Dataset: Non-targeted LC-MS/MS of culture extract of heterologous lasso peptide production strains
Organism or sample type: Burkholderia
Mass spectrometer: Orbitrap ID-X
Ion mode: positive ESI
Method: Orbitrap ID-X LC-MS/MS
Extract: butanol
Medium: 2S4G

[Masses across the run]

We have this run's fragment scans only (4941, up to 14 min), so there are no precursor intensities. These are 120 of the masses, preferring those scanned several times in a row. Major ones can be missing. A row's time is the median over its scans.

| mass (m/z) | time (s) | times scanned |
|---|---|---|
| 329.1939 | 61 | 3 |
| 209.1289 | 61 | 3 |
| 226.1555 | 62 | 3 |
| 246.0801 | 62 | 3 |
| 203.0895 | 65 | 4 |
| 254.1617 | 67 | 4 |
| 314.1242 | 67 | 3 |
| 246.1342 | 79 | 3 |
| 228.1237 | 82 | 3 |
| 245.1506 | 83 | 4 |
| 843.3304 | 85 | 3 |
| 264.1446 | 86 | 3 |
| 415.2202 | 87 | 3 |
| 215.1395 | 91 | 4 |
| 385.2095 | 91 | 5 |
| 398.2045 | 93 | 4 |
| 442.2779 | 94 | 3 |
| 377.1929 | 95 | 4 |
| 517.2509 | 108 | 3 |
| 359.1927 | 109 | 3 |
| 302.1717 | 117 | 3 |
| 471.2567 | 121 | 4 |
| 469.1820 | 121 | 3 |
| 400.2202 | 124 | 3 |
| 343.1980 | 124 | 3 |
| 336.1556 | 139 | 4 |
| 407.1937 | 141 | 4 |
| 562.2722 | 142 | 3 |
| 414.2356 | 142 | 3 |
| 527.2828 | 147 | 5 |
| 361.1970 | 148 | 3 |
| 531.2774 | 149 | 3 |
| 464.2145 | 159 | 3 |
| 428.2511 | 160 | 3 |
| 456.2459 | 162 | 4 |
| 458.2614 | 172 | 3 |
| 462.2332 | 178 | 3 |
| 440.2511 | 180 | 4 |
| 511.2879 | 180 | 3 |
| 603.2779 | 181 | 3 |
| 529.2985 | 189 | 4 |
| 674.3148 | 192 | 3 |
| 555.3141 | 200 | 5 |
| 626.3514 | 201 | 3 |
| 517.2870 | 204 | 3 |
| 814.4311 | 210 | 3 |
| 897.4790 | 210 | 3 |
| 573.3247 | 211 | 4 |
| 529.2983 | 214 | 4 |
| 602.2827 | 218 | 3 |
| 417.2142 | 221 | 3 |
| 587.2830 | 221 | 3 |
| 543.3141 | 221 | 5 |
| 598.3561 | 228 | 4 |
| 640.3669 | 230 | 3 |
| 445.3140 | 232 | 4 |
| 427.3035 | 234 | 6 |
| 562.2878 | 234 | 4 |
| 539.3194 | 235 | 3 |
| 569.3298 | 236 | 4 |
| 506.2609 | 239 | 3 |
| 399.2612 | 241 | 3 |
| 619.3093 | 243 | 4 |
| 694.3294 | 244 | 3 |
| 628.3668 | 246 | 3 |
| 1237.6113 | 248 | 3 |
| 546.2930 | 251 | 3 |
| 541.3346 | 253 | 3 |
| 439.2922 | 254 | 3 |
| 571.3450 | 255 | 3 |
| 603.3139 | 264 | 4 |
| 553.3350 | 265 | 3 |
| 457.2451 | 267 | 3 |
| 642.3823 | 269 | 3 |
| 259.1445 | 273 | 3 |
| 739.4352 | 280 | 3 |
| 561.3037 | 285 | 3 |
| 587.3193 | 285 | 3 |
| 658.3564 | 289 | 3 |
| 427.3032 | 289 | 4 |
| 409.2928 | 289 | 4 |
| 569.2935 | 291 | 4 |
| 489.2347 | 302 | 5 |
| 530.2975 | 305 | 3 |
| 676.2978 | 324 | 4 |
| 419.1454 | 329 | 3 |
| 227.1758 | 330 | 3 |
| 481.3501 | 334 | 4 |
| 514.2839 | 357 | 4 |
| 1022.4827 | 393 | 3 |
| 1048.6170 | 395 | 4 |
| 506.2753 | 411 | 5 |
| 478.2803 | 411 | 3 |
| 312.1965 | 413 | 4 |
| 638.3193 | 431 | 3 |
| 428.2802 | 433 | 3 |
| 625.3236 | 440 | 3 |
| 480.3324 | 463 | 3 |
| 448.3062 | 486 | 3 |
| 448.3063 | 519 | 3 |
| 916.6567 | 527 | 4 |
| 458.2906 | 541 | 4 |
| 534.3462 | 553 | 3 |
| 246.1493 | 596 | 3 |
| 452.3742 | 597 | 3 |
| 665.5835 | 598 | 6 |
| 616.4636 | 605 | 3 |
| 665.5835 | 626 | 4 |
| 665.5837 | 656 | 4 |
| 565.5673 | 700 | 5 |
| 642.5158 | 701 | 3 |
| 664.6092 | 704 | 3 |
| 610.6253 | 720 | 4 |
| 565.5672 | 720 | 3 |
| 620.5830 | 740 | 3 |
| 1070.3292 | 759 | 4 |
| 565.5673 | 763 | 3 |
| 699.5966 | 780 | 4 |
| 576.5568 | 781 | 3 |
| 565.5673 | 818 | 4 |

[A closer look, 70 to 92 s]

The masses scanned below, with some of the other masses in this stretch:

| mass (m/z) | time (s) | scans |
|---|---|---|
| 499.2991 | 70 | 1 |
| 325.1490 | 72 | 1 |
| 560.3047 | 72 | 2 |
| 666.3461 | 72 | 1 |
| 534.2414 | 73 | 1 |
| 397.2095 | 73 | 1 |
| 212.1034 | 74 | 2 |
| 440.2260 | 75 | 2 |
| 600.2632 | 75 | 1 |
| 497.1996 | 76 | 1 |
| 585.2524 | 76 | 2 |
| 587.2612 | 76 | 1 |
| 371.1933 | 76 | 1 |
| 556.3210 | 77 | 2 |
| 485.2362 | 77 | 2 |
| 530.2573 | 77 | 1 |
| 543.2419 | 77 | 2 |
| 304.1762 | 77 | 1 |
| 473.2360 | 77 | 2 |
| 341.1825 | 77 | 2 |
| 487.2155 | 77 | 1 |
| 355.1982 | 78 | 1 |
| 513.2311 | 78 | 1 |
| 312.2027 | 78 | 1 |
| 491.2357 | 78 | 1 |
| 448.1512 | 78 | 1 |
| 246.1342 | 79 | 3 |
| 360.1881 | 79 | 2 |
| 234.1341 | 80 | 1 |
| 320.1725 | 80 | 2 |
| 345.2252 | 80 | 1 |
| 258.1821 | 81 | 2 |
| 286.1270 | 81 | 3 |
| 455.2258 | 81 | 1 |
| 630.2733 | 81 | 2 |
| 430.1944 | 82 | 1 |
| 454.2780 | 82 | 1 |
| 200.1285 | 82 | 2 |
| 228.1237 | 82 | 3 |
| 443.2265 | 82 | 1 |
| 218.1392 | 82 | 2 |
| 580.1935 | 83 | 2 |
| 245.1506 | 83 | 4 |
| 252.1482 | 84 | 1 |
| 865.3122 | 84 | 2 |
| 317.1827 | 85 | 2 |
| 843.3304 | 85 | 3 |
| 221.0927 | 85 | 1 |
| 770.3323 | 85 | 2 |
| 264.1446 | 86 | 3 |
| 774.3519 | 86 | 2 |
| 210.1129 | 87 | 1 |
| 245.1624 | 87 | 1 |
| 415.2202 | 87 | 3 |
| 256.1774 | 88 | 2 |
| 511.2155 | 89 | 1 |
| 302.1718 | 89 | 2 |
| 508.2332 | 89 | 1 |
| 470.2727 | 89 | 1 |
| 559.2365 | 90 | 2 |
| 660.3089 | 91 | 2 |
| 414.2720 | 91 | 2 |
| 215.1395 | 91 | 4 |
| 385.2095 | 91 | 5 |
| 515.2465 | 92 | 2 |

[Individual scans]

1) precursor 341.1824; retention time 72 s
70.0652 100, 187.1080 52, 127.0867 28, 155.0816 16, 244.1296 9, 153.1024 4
Likely CC(NC(=O)C1CCCN1C(=O)CNC(=O)C1CCCN1)C(=O)O or a close isomer (C15H24N4O5, [M+H]+). Estimated probability 0.76. Class: Polypeptides.
Annotated peaks:
- 70.0652 C4H8N+
- 127.0867 C6H11N2O+
- 155.0816 C7H11N2O2+
- 187.1080 C8H15N2O3+
- 244.1296 C10H18N3O4+ (loss of C5H7NO)

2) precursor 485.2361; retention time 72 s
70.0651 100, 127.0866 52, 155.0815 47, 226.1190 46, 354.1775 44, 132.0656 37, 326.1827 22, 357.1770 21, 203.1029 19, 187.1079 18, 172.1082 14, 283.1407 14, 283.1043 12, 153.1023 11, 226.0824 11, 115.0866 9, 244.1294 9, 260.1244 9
Ion C20H33N6O8+, likely [M+H]+ of C20H32N6O8; structure open. Estimated probability 0.94.
Annotated peaks:
- 70.0651 C4H8N+
- 115.0866 C5H11N2O+
- 127.0866 C6H11N2O+
- 132.0656 C5H10NO3+
- 153.1023 C8H13N2O+
- 155.0815 C7H11N2O2+
- 172.1082 C7H14N3O2+
- 187.1079 C8H15N2O3+
- 203.1029 C8H15N2O4+
- 226.0824 C9H12N3O4+
- 226.1190 C10H16N3O3+
- 244.1294 C10H18N3O4+
- 260.1244 C10H18N3O5+
- 283.1043 C11H15N4O5+
- 283.1407 C12H19N4O4+
- 326.1827 C14H24N5O4+
- 354.1775 C15H24N5O5+
- 357.1770 C15H25N4O6+

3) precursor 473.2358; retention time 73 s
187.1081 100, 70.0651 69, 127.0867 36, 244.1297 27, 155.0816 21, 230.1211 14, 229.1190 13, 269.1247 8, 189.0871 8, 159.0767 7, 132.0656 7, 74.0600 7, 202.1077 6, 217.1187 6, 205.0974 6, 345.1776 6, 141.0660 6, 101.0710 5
Ion C19H33N6O8+, likely [M+H]+ of C19H32N6O8; structure open. Estimated probability 0.91. Class: Polypeptides.
Annotated peaks:
- 70.0651 C4H8N+
- 74.0600 C3H8NO+
- 101.0710 C4H9N2O+
- 127.0867 C6H11N2O+
- 132.0656 C5H10NO3+
- 141.0660 C6H9N2O2+
- 155.0816 C7H11N2O2+
- 159.0767 C6H11N2O3+
- 187.1081 C8H15N2O3+
- 189.0871 C7H13N2O4+
- 202.1077 C9H16NO4+
- 205.0974 C11H13N2O2+
- 217.1187 C9H17N2O4+
- 244.1297 C10H18N3O4+
- 269.1247 C11H17N4O4+
- 345.1776 C14H25N4O6+

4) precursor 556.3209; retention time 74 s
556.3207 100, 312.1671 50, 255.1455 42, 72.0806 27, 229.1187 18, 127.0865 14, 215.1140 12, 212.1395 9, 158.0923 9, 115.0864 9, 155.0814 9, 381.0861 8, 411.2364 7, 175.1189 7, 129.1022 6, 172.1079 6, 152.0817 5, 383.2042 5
Ion C23H42N9O7+, likely [M+H]+ of C23H41N9O7; structure open. Estimated probability 0.99. Class: Polypeptides.
Annotated peaks:
- 72.0806 C4H10N+
- 115.0864 C5H11N2O+
- 127.0865 C6H11N2O+
- 129.1022 C6H13N2O+
- 152.0817 C7H10N3O+
- 155.0814 C7H11N2O2+
- 158.0923 C6H12N3O2+
- 172.1079 C7H14N3O2+
- 175.1189 C6H15N4O2+
- 212.1395 C10H18N3O2+
- 215.1140 C8H15N4O3+
- 229.1187 C10H17N2O4+
- 255.1455 C11H19N4O3+
- 312.1671 C13H22N5O4+
- 383.2042 C16H27N6O5+
- 556.3207 C23H42N9O7+ (precursor)

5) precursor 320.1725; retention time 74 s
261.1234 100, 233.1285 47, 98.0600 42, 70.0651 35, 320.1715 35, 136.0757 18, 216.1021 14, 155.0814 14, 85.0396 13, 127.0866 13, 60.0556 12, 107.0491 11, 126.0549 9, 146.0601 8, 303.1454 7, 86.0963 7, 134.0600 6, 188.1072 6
Ion C15H22N5O3+, likely [M+H]+ of C15H21N5O3; structure open. Estimated probability 0.97.
Annotated peaks:
- 70.0651 C4H8N+
- 85.0396 C3H5N2O+
- 86.0963 C5H12N+
- 98.0600 C5H8NO+
- 107.0491 C7H7O+
- 126.0549 C6H8NO2+
- 127.0866 C6H11N2O+
- 134.0600 C8H8NO+
- 136.0757 C8H10NO+
- 146.0601 C9H8NO+
- 155.0814 C7H11N2O2+
- 188.1072 C12H14NO+
- 216.1021 C13H14NO2+
- 233.1285 C13H17N2O2+ (loss of C2H5N3O)
- 261.1234 C14H17N2O3+ (loss of CH5N3)
- 303.1454 C15H19N4O3+ (loss of NH3)
- 320.1715 C15H22N5O3+ (precursor)
Structure candidates for C15H21N5O3 [M+H]+, most likely first:
- 0.50 N=C(N)NCCCC1NC(=O)C(Cc2ccc(O)cc2)NC1=O
- 0.50 other

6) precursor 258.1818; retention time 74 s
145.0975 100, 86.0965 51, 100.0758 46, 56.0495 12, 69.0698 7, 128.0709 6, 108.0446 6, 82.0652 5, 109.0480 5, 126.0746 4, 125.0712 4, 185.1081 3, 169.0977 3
Ion C12H24N3O3+, likely [M+H]+ of C12H23N3O3; structure open. Estimated probability 0.96. Class: Carboxylic acids and derivatives.
Annotated peaks:
- 56.0495 C3H6N+
- 69.0698 C5H9+
- 82.0652 C5H8N+
- 86.0965 C5H12N+
- 100.0758 C5H10NO+
- 108.0446 C6H6NO+
- 128.0709 C6H10NO2+
- 145.0975 C6H13N2O2+

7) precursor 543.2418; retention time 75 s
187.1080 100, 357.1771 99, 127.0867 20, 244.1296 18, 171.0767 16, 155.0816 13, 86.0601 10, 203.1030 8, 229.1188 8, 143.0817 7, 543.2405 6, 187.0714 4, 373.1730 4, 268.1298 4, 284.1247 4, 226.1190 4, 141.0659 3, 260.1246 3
Ion C22H35N6O10+, likely [M+H]+ of C22H34N6O10; structure open. Estimated probability 0.92.
Annotated peaks:
- 86.0601 C4H8NO+
- 127.0867 C6H11N2O+
- 143.0817 C6H11N2O2+
- 155.0816 C7H11N2O2+
- 171.0767 C7H11N2O3+
- 187.0714 C7H11N2O4+
- 187.1080 C8H15N2O3+
- 203.1030 C8H15N2O4+
- 244.1296 C10H18N3O4+
- 268.1298 C12H18N3O4+
- 373.1730 C15H25N4O7+
- 543.2405 C22H35N6O10+ (precursor)

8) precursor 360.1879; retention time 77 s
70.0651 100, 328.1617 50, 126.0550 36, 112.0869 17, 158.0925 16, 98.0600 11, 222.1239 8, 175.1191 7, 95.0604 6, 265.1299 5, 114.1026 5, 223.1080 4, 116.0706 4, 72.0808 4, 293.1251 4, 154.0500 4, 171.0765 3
Ion C14H26N5O6+, likely [M+H]+ of C14H25N5O6; structure open. Estimated probability 0.78.
Annotated peaks:
- 70.0651 C4H8N+
- 72.0808 C4H10N+
- 95.0604 C5H7N2+
- 98.0600 C5H8NO+
- 112.0869 C5H10N3+
- 114.1026 C5H12N3+
- 116.0706 C5H10NO2+
- 126.0550 C6H8NO2+
- 158.0925 C6H12N3O2+
- 175.1191 C6H15N4O2+
- 222.1239 C11H16N3O2+
- 223.1080 C11H15N2O3+
- 265.1299 C12H17N4O3+
- 328.1617 C13H22N5O5+ (loss of CH4O)

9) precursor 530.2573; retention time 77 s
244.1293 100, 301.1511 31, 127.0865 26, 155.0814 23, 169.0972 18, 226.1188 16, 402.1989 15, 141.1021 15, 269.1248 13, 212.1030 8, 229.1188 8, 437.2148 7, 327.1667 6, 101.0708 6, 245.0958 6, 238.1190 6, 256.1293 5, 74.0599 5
Ion C21H36N7O9+, likely [M+H]+ of C21H35N7O9; structure open. Estimated probability 0.96.
Annotated peaks:
- 74.0599 C3H8NO+
- 101.0708 C4H9N2O+
- 127.0865 C6H11N2O+
- 141.1021 C7H13N2O+
- 155.0814 C7H11N2O2+
- 169.0972 C8H13N2O2+
- 212.1030 C9H14N3O3+
- 226.1188 C10H16N3O3+
- 229.1188 C10H17N2O4+
- 238.1190 C11H16N3O3+
- 244.1293 C10H18N3O4+
- 256.1293 C11H18N3O4+
- 269.1248 C11H17N4O4+
- 301.1511 C12H21N4O5+
- 327.1667 C14H23N4O5+
- 402.1989 C16H28N5O7+
- 437.2148 C19H29N6O6+ (loss of C2H7NO3)

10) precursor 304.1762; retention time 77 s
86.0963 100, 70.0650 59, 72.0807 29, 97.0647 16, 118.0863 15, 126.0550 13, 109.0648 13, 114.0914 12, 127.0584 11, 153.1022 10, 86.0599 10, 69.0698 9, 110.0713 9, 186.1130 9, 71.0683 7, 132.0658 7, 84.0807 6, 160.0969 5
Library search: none. Tentative formulas, best first: C14H26NO6+, score 0.69. Under C14H26NO6+: assigned product ions: 186.1130 C9H16NO3+, 160.0969 C7H14NO3+, 132.0658 C5H10NO3+, 126.0550 C6H8NO2+, 118.0863 C5H12NO2+, 114.0914 C6H12NO+, 109.0648 C7H9O+, 97.0647 C6H9O+, 86.0963 C5H12N+, 86.0599 C4H8NO+, 84.0807 C5H10N+, 72.0807 C4H10N+, 70.0650 C4H8N+, 69.0698 C5H9+.

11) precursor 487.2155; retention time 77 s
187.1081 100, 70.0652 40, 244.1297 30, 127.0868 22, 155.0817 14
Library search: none. Tentative formulas, best first: C19H31N6O9+, score 0.28. Small ions: 155.0817 C7H11N2O2+, 127.0868 C6H11N2O+, 70.0652 C4H8N+. Commonly read as 70.0652 (proline immonium), though other structures fit.

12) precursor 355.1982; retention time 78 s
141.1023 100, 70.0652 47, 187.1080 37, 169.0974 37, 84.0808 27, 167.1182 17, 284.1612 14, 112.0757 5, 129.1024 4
Ion C16H27N4O5+, likely [M+H]+ of C16H26N4O5; structure open. Estimated probability 0.97. Class: Polypeptides.
Annotated peaks:
- 70.0652 C4H8N+
- 84.0808 C5H10N+
- 112.0757 C6H10NO+
- 129.1024 C6H13N2O+
- 141.1023 C7H13N2O+
- 167.1182 C9H15N2O+
- 169.0974 C8H13N2O2+
- 187.1080 C8H15N2O3+
- 284.1612 C13H22N3O4+ (loss of C3H5NO)
Structure candidates for C16H26N4O5 [M+H]+, most likely first:
- 0.21 CC(N)C(=O)N1CCCC1C(=O)N1CCCC1C(=O)NC(C)C(=O)O (in silico)
- 0.79 other

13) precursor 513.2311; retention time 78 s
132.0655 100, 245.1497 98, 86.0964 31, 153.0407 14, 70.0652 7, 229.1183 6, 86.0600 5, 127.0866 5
Ion formula probably C21H33N6O9+. This ion alone may not settle the call. Estimated probability 0.75.
Annotated peaks:
- 70.0652 C4H8N+
- 86.0600 C4H8NO+
- 86.0964 C5H12N+
- 127.0866 C6H11N2O+
- 132.0655 C5H10NO3+
- 153.0407 C5H5N4O2+
- 229.1183 C10H17N2O4+
- 245.1497 C11H21N2O4+

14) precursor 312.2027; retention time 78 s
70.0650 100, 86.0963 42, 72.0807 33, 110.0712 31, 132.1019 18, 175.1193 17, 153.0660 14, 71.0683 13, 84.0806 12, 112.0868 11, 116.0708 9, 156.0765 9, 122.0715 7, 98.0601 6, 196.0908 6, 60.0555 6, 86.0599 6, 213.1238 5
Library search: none. Tentative formulas, best first: C13H30NO7+, score 0.11. Small ions: 156.0765 C6H10N3O2+, 153.0660 C7H9N2O2+, 132.1019 C6H14NO2+, 122.0715 C6H8N3+, 112.0868 C5H10N3+, 110.0712 C5H8N3+, 98.0601 C5H8NO+, 86.0963 C5H12N+, 86.0599 C4H8NO+, 84.0806 C5H10N+, 72.0807 C4H10N+, 70.0650 C4H8N+. Commonly read as 110.0712 (histidine immonium), 86.0963 (leucine or isoleucine immonium), 70.0650 (proline immonium), though other structures fit.

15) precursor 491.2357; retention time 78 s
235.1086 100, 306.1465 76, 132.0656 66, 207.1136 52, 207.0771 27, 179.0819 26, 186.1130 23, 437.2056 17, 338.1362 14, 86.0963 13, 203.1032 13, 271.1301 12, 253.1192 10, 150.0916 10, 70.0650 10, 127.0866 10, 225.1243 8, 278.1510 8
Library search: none. Tentative formulas, best first: C20H35N4O10+, score 0.10. Small ions: 150.0916 C9H12NO+, 132.0656 C5H10NO3+, 127.0866 C6H11N2O+, 86.0963 C5H12N+, 70.0650 C4H8N+.

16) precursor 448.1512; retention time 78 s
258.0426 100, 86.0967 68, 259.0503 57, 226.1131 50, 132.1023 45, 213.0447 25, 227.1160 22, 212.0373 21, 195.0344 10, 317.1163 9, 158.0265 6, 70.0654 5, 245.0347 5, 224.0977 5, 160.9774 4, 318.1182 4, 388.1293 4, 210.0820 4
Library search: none. No formula scored well. Small ions: 132.1023 C6H14NO2+, 86.0967 C5H12N+, 70.0654 C4H8N+. Commonly read as 86.0967 (leucine or isoleucine immonium), though other structures fit.

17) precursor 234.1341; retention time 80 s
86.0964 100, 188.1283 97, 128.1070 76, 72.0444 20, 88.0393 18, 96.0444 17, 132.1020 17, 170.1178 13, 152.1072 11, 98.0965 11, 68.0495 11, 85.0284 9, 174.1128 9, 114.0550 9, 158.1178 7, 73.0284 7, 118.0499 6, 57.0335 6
Ion C10H20NO5+, likely [M+H]+ of C10H19NO5; structure open. Estimated probability 0.93. Class: Carboxylic acids and derivatives.
Annotated peaks:
- 57.0335 C3H5O+
- 68.0495 C4H6N+
- 72.0444 C3H6NO+
- 73.0284 C3H5O2+
- 85.0284 C4H5O2+
- 86.0964 C5H12N+
- 88.0393 C3H6NO2+
- 96.0444 C5H6NO+
- 98.0965 C6H12N+
- 114.0550 C5H8NO2+
- 118.0499 C4H8NO3+
- 128.1070 C7H14NO+
- 132.1020 C6H14NO2+
- 152.1072 C9H14NO+
- 158.1178 C8H16NO2+ (loss of C2H4O3)
- 170.1178 C9H16NO2+ (loss of CH2O2 + H2O)
- 174.1128 C8H16NO3+ (loss of C2H4O2)
- 188.1283 C9H18NO3+ (loss of CH2O2)
Structure candidates for C10H19NO5 [M+H]+, most likely first:
- 0.16 CC(C)CC(NCC(O)CC(=O)O)C(=O)O (in silico)
- 0.11 CC(C)CC(NCCC(O)C(=O)O)C(=O)O
- 0.73 other

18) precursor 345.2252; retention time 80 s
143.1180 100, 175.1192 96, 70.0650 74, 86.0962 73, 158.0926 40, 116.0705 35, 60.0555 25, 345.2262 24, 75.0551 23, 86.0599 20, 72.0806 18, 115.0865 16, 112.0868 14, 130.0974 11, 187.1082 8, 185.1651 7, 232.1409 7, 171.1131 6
[M+H]+ of C14H28N6O4; a weak lead is Gly-Ile-Arg, CCC(C)C(NC(=O)CN)C(=O)NC(CCCN=C(N)N)C(=O)O or something close to it. Estimated probability 0.52.
Annotated peaks:
- 70.0650 C4H8N+
- 72.0806 C4H10N+
- 75.0551 C2H7N2O+
- 86.0599 C4H8NO+
- 86.0962 C5H12N+
- 112.0868 C5H10N3+
- 115.0865 C5H11N2O+
- 116.0705 C5H10NO2+
- 130.0974 C5H12N3O+
- 143.1180 C7H15N2O+
- 158.0926 C6H12N3O2+
- 171.1131 C8H15N2O2+
- 175.1192 C6H15N4O2+
- 185.1651 C10H21N2O+
- 187.1082 C8H15N2O3+
- 232.1409 C8H18N5O3+
- 345.2262 C14H29N6O4+ (precursor)

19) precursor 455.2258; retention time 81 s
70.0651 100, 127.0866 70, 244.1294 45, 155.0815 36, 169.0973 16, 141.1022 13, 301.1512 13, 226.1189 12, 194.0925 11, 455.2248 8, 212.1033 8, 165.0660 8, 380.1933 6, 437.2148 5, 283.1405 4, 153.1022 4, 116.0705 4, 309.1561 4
Appears at about the same time as scan 3, and together they fit one molecule, C19H32N6O8, as [M+H]+ there and [M+H-H2O]+ here. That would make the ion C19H31N6O7+.
Annotated peaks:
- 70.0651 C4H8N+
- 127.0866 C6H11N2O+
- 141.1022 C7H13N2O+
- 155.0815 C7H11N2O2+
- 165.0660 C8H9N2O2+
- 169.0973 C8H13N2O2+
- 194.0925 C9H12N3O2+
- 212.1033 C9H14N3O3+
- 226.1189 C10H16N3O3+
- 244.1294 C10H18N3O4+
- 283.1405 C12H19N4O4+
- 301.1512 C12H21N4O5+
- 380.1933 C17H26N5O5+ (loss of C2H5NO2)
- 437.2148 C19H29N6O6+ (loss of H2O)
- 455.2248 C19H31N6O7+ (precursor)
Structure candidates for C19H30N6O7 [M+H]+, most likely first:
- 0.19 CC(NC(=O)C1CCCN1C(=O)CNC(=O)C1CCCN1C(=O)CN)C(=O)NCC(=O)O (in silico)
- 0.81 other

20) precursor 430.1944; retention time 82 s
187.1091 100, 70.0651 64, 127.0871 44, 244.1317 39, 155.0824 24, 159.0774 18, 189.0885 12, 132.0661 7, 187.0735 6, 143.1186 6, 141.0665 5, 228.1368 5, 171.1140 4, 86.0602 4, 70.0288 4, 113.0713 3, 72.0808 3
Ion C17H28N5O8+, likely [M+H]+ of C17H27N5O8; structure open. Estimated probability 0.96.
Annotated peaks:
- 70.0651 C4H8N+
- 127.0871 C6H11N2O+
- 132.0661 C5H10NO3+
- 141.0665 C6H9N2O2+
- 143.1186 C7H15N2O+
- 155.0824 C7H11N2O2+
- 159.0774 C6H11N2O3+
- 244.1317 C13H16N4O+•
Structure candidates for C17H27N5O8 [M+H]+, most likely first:
- 0.15 CC(NC(=O)C1CCCN1C(=O)CNC(=O)C(C)NC(=O)C(N)CC(=O)O)C(=O)O (in silico)
- 0.85 other

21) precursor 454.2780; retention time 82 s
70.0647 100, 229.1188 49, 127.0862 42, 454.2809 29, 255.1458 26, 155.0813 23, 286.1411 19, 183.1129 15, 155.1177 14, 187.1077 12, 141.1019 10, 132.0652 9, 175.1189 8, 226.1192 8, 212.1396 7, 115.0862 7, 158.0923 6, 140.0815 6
Ion C20H36N7O5+, likely [M+H]+ of C20H35N7O5; structure open. Estimated probability 0.77.
Annotated peaks:
- 70.0647 C4H8N+
- 115.0862 C5H11N2O+
- 127.0862 C6H11N2O+
- 132.0652 C5H10NO3+
- 140.0815 C6H10N3O+
- 141.1019 C7H13N2O+
- 155.0813 C7H11N2O2+
- 155.1177 C8H15N2O+
- 158.0923 C6H12N3O2+
- 175.1189 C6H15N4O2+
- 183.1129 C9H15N2O2+
- 187.1077 C8H15N2O3+
- 212.1396 C10H18N3O2+
- 226.1192 C10H16N3O3+
- 255.1458 C11H19N4O3+
- 454.2809 C20H36N7O5+ (precursor)

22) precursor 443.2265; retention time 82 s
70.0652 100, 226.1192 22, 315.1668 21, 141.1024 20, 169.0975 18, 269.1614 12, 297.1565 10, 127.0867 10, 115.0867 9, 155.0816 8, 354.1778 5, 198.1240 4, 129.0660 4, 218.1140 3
Ion C18H31N6O7+, likely [M+H]+ of C18H30N6O7; structure open. Estimated probability 0.99. Class: Polypeptides.
Annotated peaks:
- 70.0652 C4H8N+
- 115.0867 C5H11N2O+
- 127.0867 C6H11N2O+
- 141.1024 C7H13N2O+
- 155.0816 C7H11N2O2+
- 169.0975 C8H13N2O2+
- 226.1192 C10H16N3O3+
- 269.1614 C12H21N4O3+
- 297.1565 C13H21N4O4+
- 315.1668 C13H23N4O5+
- 354.1778 C15H24N5O5+ (loss of C3H7NO2)
Structure candidates for C18H30N6O7 [M+H]+, most likely first:
- 0.13 CC(N)C(=O)NCC(=O)N1CCCC1C(=O)NC(C)C(=O)NCC(=O)NC(C)C(=O)O (in silico)
- 0.87 other

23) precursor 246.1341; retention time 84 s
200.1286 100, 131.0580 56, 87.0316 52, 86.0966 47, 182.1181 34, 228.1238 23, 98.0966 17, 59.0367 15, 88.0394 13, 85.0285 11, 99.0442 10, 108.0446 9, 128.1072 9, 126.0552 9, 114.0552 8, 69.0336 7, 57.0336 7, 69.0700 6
The ion is C11H20NO5+. Estimated probability 1.00. Class: Carboxylic acids and derivatives.
Annotated peaks:
- 57.0336 C3H5O+
- 69.0336 C4H5O+
- 69.0700 C5H9+
- 85.0285 C4H5O2+
- 86.0966 C5H12N+
- 88.0394 C3H6NO2+
- 98.0966 C6H12N+
- 99.0442 C5H7O2+
- 108.0446 C6H6NO+
- 114.0552 C5H8NO2+
- 126.0552 C6H8NO2+
- 128.1072 C7H14NO+
- 182.1181 C10H16NO2+ (loss of CH2O2 + H2O)
- 200.1286 C10H18NO3+ (loss of CH2O2)
- 228.1238 C11H18NO4+ (loss of H2O)

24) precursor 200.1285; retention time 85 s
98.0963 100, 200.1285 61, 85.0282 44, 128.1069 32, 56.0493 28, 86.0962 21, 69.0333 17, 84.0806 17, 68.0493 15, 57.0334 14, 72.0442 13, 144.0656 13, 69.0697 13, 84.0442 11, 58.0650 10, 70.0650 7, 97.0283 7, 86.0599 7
The ion is C10H18NO3+. Possibly formed in the source. Estimated probability 1.00.
Annotated peaks:
- 56.0493 C3H6N+
- 57.0334 C3H5O+
- 58.0650 C3H8N+
- 68.0493 C4H6N+
- 69.0333 C4H5O+
- 69.0697 C5H9+
- 70.0650 C4H8N+
- 72.0442 C3H6NO+
- 84.0442 C4H6NO+
- 84.0806 C5H10N+
- 85.0282 C4H5O2+
- 86.0599 C4H8NO+
- 86.0962 C5H12N+
- 97.0283 C5H5O2+
- 98.0963 C6H12N+
- 128.1069 C7H14NO+ (loss of C3H4O2)
- 144.0656 C6H10NO3+ (loss of C4H8)
- 200.1285 C10H18NO3+ (precursor)

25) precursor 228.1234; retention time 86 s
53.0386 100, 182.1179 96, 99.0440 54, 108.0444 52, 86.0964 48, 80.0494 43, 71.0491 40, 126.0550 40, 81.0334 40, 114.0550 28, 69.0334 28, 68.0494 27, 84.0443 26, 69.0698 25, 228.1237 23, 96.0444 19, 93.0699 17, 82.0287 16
The ion is C11H18NO4+. Possibly formed in the source. Estimated probability 1.00.
Annotated peaks:
- 53.0386 C4H5+
- 68.0494 C4H6N+
- 69.0334 C4H5O+
- 69.0698 C5H9+
- 71.0491 C4H7O+
- 80.0494 C5H6N+
- 81.0334 C5H5O+
- 82.0287 C4H4NO+
- 84.0443 C4H6NO+
- 86.0964 C5H12N+
- 93.0699 C7H9+
- 96.0444 C5H6NO+
- 99.0440 C5H7O2+
- 108.0444 C6H6NO+
- 114.0550 C5H8NO2+
- 126.0550 C6H8NO2+
- 182.1179 C10H16NO2+ (loss of CH2O2)
- 228.1237 C11H18NO4+ (precursor)

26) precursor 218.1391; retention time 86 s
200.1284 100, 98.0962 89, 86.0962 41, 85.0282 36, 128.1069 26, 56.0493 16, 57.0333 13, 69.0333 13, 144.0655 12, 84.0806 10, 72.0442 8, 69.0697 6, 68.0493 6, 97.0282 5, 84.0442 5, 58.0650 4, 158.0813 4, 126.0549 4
The ion is C10H20NO4+. Estimated probability 1.00.
Annotated peaks:
- 56.0493 C3H6N+
- 57.0333 C3H5O+
- 58.0650 C3H8N+
- 68.0493 C4H6N+
- 69.0333 C4H5O+
- 69.0697 C5H9+
- 72.0442 C3H6NO+
- 84.0442 C4H6NO+
- 84.0806 C5H10N+
- 85.0282 C4H5O2+
- 86.0962 C5H12N+
- 97.0282 C5H5O2+
- 98.0962 C6H12N+
- 128.1069 C7H14NO+ (loss of C3H6O3)
- 144.0655 C6H10NO3+ (loss of C4H10O)
- 158.0813 C7H12NO3+ (loss of C3H8O)
- 200.1284 C10H18NO3+ (loss of H2O)

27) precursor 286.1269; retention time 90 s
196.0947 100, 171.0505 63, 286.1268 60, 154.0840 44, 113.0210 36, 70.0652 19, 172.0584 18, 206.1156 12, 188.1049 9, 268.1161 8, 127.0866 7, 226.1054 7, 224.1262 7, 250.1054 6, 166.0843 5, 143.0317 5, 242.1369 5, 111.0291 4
The ion is C11H21NNaO6+. Estimated probability 0.94.
Annotated peaks:
- 70.0652 C4H8N+
- 113.0210 C3H6NaO3+
- 143.0317 C4H8NaO4+
- 154.0840 C6H13NNaO2+
- 166.0843 C7H13NNaO2+
- 172.0584 C5H11NNaO4+
- 196.0947 C8H15NNaO3+ (loss of C3H6O3)
- 206.1156 C10H17NNaO2+ (loss of CH4O4)
- 224.1262 C10H19NNaO3+ (loss of CH2O3)
- 226.1054 C9H17NNaO4+ (loss of C2H4O2)
- 242.1369 C10H21NNaO4+ (loss of CO2)
- 268.1161 C11H19NNaO5+ (loss of H2O)
- 286.1268 C11H21NNaO6+ (precursor)

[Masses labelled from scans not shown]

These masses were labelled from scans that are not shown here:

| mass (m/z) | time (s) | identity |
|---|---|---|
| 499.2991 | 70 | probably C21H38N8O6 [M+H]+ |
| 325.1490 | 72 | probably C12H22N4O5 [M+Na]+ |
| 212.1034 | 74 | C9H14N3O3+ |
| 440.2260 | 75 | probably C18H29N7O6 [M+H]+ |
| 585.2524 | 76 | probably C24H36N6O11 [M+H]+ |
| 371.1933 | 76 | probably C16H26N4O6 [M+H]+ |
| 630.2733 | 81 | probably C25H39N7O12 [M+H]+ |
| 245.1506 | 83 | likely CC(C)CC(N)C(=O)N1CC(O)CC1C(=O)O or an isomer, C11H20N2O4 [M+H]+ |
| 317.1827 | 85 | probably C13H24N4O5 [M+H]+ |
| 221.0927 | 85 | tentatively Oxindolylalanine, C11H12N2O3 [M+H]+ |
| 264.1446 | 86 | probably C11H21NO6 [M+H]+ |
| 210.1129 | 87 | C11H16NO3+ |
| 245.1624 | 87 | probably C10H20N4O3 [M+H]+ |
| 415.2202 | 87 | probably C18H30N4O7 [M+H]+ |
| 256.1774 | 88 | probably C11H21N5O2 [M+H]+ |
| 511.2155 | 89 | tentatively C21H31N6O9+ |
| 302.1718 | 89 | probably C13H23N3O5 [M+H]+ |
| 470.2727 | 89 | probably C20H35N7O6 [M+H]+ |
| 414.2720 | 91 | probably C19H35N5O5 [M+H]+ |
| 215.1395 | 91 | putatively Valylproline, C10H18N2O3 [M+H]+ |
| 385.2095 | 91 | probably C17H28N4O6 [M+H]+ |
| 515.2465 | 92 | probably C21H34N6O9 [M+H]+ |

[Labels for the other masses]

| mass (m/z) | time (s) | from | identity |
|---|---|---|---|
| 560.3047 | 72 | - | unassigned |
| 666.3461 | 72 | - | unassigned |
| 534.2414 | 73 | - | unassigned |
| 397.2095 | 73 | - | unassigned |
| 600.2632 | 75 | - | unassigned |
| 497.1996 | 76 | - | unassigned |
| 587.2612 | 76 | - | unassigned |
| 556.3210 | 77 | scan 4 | probably C23H41N9O7 [M+H]+ |
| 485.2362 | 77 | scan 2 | probably C20H32N6O8 [M+H]+ |
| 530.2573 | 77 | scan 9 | probably C21H35N7O9 [M+H]+ |
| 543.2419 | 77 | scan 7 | probably C22H34N6O10 [M+H]+ |
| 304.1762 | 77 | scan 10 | unassigned |
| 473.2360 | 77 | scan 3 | probably C19H32N6O8 [M+H]+ |
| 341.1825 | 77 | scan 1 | likely CC(NC(=O)C1CCCN1C(=O)CNC(=O)C1CCCN1)C(=O)O or an isomer, C15H24N4O5 [M+H]+ |
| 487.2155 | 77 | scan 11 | unassigned |
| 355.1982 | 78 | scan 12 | probably C16H26N4O5 [M+H]+ |
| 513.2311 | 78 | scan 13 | tentatively C21H33N6O9+ |
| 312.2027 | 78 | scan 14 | unassigned |
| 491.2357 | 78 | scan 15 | unassigned |
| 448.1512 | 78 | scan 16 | unassigned |
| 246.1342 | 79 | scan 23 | C11H20NO5+ |
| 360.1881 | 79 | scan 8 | probably C14H25N5O6 [M+H]+ |
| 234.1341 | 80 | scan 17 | probably C10H19NO5 [M+H]+ |
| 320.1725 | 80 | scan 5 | probably C15H21N5O3 [M+H]+ |
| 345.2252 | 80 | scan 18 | tentatively Gly-Ile-Arg or an isomer, C14H28N6O4 [M+H]+ |
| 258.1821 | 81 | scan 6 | probably C12H23N3O3 [M+H]+ |
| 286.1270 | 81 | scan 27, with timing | probably [M+Na]+ of the molecule that gives 264.1446 (C11H21NO6) |
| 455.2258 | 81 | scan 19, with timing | probably [M+H-H2O]+ of the molecule that gives 473.2360 (C19H32N6O8) |
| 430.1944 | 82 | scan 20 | probably C17H27N5O8 [M+H]+ |
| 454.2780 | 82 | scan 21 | probably C20H35N7O5 [M+H]+ |
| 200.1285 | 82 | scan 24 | C10H18NO3+ |
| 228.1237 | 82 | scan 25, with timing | probably [M+H-2H2O]+ of the molecule that gives 264.1446 (C11H21NO6) |
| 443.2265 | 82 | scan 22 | probably C18H30N6O7 [M+H]+ |
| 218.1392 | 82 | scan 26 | C10H20NO4+ |
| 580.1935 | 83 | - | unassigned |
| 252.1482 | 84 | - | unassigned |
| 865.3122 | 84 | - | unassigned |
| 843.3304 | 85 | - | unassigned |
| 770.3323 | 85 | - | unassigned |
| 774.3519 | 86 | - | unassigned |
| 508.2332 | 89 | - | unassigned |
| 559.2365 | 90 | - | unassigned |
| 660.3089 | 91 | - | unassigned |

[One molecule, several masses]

- At 77 s, 2 masses probably come from one molecule, C19H32N6O8: 473.2360 [M+H]+ and 455.2258 [M+H-H2O]+.
- At 86 s, 3 masses probably come from one molecule, C11H21NO6: 264.1446 [M+H]+, 286.1270 [M+Na]+ and 228.1237 [M+H-2H2O]+.